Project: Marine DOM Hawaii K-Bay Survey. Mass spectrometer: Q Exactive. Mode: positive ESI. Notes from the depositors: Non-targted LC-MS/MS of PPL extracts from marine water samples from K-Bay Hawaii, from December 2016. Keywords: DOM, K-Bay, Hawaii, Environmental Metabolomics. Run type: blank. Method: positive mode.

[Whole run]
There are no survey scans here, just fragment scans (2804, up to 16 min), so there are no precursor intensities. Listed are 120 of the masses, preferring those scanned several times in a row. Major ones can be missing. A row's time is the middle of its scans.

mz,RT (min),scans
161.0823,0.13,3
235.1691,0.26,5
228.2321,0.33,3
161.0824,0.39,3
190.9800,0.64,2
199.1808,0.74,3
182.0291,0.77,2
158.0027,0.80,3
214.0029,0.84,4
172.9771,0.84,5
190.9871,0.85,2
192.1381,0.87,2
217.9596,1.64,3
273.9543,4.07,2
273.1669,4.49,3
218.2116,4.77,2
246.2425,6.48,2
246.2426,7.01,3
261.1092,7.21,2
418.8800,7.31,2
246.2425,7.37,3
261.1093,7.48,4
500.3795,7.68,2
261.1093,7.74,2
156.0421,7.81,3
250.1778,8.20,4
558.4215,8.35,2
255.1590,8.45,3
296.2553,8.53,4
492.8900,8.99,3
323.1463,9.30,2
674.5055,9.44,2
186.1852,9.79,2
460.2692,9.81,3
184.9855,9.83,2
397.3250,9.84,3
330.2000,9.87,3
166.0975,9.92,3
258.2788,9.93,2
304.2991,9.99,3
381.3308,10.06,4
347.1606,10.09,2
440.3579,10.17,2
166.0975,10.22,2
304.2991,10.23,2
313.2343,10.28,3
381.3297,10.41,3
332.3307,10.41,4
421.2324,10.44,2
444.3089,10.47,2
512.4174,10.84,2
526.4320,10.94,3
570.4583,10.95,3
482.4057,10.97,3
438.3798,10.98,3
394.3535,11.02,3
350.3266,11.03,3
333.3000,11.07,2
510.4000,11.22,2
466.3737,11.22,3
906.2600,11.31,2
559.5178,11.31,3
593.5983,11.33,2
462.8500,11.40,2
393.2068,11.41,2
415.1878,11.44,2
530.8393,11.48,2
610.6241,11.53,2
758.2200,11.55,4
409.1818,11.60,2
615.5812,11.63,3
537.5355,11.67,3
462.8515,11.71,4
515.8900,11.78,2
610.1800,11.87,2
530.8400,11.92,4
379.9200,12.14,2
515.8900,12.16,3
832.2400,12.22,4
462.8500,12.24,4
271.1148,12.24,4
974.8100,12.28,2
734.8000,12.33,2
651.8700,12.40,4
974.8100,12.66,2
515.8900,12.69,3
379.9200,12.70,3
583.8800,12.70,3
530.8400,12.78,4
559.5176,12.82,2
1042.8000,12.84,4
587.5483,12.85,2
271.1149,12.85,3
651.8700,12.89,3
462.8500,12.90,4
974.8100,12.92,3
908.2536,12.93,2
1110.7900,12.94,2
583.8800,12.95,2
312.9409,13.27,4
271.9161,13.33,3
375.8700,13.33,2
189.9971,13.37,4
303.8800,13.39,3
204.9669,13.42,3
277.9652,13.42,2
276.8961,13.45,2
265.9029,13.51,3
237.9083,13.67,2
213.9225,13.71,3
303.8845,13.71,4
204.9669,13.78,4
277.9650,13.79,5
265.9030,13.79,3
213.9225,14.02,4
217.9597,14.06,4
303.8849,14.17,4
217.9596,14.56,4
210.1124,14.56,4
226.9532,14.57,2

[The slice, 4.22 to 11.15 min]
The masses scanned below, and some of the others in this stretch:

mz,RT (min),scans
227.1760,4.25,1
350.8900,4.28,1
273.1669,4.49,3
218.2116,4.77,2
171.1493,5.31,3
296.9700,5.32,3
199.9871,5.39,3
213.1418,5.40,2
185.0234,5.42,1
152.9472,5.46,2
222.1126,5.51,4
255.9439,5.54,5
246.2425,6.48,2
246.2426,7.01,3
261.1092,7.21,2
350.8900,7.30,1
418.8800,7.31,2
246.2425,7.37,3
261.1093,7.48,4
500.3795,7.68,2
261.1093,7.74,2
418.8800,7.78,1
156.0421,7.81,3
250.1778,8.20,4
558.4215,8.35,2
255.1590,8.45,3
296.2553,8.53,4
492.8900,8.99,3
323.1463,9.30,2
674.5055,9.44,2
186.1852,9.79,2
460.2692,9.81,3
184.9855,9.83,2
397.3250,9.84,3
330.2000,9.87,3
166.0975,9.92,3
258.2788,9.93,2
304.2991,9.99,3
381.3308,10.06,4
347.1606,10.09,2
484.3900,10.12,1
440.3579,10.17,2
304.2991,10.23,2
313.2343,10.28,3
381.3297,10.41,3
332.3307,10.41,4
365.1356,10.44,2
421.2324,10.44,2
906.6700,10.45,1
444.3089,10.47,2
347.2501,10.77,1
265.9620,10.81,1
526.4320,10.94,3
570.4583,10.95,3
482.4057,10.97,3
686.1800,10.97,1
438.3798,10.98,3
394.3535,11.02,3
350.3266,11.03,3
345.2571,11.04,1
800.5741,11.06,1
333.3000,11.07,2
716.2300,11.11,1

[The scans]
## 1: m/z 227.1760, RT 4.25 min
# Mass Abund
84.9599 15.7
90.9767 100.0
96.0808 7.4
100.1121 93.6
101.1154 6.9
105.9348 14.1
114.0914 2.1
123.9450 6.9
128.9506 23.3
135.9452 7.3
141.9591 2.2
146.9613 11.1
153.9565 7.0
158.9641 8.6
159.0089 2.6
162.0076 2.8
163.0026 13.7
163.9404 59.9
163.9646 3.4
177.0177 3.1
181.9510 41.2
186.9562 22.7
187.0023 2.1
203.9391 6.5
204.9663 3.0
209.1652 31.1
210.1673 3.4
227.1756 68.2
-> Likely inorganic or metal-containing ion.

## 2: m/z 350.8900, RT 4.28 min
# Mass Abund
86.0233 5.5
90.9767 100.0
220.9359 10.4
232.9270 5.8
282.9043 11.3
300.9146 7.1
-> Likely inorganic or metal-containing ion.

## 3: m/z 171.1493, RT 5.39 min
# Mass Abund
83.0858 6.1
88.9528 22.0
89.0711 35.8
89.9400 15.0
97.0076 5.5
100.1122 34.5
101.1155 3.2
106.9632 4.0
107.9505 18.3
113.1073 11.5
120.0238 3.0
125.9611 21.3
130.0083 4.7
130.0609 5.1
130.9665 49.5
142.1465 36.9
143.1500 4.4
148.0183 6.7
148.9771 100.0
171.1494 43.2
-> C9H19N2O+; most likely C9H18N2O as [M+H]+. No structure assigned. Some main peaks are unassigned, so the spectrum may be mixed.

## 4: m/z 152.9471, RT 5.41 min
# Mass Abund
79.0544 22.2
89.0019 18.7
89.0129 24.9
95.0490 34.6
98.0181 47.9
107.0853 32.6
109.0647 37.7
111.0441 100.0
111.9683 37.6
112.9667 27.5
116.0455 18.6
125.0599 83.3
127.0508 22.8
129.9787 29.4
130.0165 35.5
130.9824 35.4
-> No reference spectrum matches. No confident formula.

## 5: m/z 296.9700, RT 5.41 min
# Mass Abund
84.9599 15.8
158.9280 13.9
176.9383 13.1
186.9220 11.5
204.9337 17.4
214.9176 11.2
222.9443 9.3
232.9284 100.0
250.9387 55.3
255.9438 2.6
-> Likely inorganic or metal-containing ion.

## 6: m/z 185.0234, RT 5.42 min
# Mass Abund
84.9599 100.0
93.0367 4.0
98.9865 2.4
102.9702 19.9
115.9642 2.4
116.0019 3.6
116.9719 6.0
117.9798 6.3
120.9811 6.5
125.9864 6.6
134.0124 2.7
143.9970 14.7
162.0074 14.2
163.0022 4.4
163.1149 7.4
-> Reads as calcium adduct ion (CaC5H9N2O3+).

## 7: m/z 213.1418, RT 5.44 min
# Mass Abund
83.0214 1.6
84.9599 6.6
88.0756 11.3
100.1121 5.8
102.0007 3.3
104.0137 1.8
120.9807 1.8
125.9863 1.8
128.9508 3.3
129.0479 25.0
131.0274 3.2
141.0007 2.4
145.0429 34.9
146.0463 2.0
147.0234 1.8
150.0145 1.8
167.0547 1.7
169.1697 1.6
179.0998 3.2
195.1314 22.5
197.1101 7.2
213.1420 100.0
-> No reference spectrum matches. No confident formula. Neutral losses: H2O to 195.1314.

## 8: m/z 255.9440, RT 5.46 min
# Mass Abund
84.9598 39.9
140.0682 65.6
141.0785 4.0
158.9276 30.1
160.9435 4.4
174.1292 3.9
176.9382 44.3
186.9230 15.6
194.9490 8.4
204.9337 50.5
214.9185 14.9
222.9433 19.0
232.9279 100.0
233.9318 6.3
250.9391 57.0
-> Likely inorganic or metal-containing ion.

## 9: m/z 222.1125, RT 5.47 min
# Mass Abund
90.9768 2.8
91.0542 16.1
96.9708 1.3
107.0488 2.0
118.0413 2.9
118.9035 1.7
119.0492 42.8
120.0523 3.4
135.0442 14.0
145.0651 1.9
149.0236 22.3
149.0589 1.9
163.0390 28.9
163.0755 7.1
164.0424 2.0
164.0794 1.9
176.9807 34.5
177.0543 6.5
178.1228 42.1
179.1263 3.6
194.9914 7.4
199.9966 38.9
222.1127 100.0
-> Tentative composition C12H16NO3+.
Peak formulas, by exact mass:
222.1127 precursor
178.1228 C11H16NO+ (loss of CO2)
177.0543 C10H9O3+ (loss of C2H7N)
163.0755 C10H11O2+ (loss of C2H5NO)
163.0390 C9H7O3+ (loss of C3H9N)
149.0589 C9H9O2+ (loss of C3H7NO)
149.0236 C8H5O3+ (loss of C4H11N)
145.0651 C10H9O+ (loss of C2H7NO2)
135.0442 C8H7O2+ (loss of C4H9NO)
119.0492 C8H7O+
107.0488 C7H7O+
91.0542 C7H7+

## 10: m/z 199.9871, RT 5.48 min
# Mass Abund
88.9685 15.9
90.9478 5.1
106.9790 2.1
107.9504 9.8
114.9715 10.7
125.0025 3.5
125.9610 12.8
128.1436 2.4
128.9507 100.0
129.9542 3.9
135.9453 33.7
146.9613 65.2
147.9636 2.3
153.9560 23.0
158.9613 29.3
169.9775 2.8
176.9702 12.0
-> Likely inorganic or metal-containing ion.

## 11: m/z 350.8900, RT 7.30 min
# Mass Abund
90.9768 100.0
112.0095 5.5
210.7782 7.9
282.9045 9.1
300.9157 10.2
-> Likely inorganic or metal-containing ion.

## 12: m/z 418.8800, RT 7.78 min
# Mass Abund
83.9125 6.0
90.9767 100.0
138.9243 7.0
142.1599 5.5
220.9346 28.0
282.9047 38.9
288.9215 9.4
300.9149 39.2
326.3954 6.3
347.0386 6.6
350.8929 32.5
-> Likely inorganic or metal-containing ion.

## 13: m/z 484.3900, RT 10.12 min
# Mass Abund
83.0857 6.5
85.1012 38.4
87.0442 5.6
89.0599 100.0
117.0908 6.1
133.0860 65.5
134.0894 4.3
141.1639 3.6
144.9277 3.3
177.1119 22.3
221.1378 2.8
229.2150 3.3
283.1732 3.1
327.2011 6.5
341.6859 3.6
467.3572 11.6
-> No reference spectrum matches. No confident formula.

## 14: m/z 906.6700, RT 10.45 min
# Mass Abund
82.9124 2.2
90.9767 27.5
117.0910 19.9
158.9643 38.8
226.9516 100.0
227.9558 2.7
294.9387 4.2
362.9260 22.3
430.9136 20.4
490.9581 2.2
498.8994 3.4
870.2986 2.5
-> Composition C45H96NO16+; not identified further. A better scan would help confirm this. Some main peaks are unassigned, so the spectrum may be mixed.

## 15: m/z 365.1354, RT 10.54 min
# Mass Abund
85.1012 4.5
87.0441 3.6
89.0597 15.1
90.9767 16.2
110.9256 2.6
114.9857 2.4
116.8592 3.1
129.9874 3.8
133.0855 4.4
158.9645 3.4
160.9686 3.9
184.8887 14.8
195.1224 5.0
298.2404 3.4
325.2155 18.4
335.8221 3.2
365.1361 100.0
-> Tentative composition C20H22NaO5+. Another ion of the same compound would help confirm this.

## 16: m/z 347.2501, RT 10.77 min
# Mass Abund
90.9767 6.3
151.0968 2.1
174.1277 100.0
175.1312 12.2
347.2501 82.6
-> The ion at 174.1277 would be the monomer if this is a proton-bound dimer. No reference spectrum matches. Tentative formulas, best first: C24H31N2+ 0.15.

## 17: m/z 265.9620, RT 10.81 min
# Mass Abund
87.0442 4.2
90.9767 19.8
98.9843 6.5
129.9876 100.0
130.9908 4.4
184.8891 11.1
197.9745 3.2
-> Likely inorganic or metal-containing ion.

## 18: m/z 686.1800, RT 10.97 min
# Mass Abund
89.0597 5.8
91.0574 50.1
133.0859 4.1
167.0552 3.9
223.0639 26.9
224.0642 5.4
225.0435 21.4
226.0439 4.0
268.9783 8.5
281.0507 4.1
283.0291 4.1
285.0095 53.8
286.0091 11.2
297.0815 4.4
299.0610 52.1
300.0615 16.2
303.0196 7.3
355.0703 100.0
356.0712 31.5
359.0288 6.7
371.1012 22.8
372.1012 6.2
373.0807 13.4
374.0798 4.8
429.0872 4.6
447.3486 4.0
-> Likely siloxane background ion.

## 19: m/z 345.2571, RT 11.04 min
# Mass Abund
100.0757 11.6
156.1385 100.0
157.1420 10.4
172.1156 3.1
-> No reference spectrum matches. Tentative formulas, best first: C18H37N2O2S+ 0.10.

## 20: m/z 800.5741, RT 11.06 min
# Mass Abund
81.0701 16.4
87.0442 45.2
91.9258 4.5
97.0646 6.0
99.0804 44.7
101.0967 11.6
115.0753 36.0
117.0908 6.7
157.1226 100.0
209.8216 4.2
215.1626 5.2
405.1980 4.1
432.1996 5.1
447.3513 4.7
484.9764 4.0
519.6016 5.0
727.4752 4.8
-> Tentative composition C40H82NO14+.
Peak formulas, by exact mass:
405.1980 C15H33O12+
157.1226 C9H17O2+
117.0908 C6H13O2+
115.0753 C6H11O2+
101.0967 C6H13O+
99.0804 C6H11O+
97.0646 C6H9O+
87.0442 C4H7O2+
81.0701 C6H9+

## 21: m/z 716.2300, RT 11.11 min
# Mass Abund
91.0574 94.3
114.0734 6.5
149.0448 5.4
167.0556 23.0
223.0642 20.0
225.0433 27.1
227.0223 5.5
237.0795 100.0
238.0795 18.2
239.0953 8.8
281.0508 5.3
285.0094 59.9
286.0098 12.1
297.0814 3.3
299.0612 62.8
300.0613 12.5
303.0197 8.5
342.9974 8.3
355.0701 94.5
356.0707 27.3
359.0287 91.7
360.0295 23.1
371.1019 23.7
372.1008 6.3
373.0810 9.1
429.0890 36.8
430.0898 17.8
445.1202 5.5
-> Likely siloxane background ion.

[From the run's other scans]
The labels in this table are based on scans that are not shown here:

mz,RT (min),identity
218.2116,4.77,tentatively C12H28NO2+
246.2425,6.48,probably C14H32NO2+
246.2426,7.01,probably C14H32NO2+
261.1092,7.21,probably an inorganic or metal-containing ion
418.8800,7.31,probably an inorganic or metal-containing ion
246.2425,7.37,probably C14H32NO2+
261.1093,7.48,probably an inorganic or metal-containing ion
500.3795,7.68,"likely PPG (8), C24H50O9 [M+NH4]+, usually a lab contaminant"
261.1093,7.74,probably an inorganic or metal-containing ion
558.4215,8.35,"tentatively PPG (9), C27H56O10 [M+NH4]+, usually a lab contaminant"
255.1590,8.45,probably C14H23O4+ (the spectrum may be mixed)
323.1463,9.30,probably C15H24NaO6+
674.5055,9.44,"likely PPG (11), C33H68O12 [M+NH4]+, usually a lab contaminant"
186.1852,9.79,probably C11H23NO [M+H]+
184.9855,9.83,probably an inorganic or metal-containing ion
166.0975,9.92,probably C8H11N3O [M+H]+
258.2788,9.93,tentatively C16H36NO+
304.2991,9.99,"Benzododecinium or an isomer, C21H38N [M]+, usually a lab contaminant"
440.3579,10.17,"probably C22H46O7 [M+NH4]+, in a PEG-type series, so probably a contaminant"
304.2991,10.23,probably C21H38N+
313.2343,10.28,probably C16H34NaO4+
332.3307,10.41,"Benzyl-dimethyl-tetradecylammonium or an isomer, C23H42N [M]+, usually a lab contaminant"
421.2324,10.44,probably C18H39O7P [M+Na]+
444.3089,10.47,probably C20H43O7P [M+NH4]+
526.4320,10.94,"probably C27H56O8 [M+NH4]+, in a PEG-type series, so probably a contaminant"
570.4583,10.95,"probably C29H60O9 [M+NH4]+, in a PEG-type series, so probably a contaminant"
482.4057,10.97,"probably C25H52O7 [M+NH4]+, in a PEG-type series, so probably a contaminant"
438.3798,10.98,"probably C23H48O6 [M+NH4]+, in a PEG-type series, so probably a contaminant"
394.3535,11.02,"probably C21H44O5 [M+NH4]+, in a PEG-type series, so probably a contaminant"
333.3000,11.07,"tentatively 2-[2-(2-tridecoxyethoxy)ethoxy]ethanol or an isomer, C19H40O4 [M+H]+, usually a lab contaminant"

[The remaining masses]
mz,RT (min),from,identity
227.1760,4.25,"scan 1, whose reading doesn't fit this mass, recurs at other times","unknown (perhaps background, or a peak's tail)"
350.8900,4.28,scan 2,probably an inorganic or metal-containing ion
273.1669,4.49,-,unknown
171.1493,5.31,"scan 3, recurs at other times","probably C9H18N2O [M+H]+ (the spectrum may be mixed) (perhaps background, or a peak's tail)"
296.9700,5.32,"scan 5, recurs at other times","probably an inorganic or metal-containing ion (perhaps background, or a peak's tail)"
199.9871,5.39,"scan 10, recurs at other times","probably an inorganic or metal-containing ion (perhaps background, or a peak's tail)"
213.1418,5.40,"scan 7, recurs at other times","unknown (perhaps background, or a peak's tail)"
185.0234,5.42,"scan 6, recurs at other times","probably a calcium adduct ion (perhaps background, or a peak's tail)"
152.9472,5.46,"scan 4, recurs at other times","unknown (perhaps background, or a peak's tail)"
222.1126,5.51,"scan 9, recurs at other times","tentatively C12H16NO3+ (perhaps background, or a peak's tail)"
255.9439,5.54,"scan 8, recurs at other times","probably an inorganic or metal-containing ion (perhaps background, or a peak's tail)"
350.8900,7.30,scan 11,probably an inorganic or metal-containing ion
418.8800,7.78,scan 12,probably an inorganic or metal-containing ion
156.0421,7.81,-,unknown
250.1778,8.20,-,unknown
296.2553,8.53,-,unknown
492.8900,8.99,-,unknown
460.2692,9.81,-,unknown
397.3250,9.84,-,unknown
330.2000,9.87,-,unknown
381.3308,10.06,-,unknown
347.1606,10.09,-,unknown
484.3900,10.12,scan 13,unknown
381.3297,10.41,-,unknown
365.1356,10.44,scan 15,tentatively C20H22NaO5+
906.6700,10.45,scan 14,probably C45H96NO16+ (the spectrum may be mixed)
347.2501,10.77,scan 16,unknown
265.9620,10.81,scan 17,probably an inorganic or metal-containing ion
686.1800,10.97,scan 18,probably a siloxane background ion
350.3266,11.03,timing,"probably [M+NH4]+ of the molecule that gives 333.3000 (tentatively 2-[2-(2-tridecoxyethoxy)ethoxy]ethanol or an isomer), usually a lab contaminant"
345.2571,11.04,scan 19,unknown
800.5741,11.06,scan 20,tentatively C40H82NO14+
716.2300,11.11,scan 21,probably a siloxane background ion

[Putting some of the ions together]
- At 11.07 min, 2 masses probably come from one molecule, tentatively 2-[2-(2-tridecoxyethoxy)ethoxy]ethanol or an isomer (C19H40O4), usually a lab contaminant: 333.3000 [M+H]+ and 350.3266 [M+NH4]+.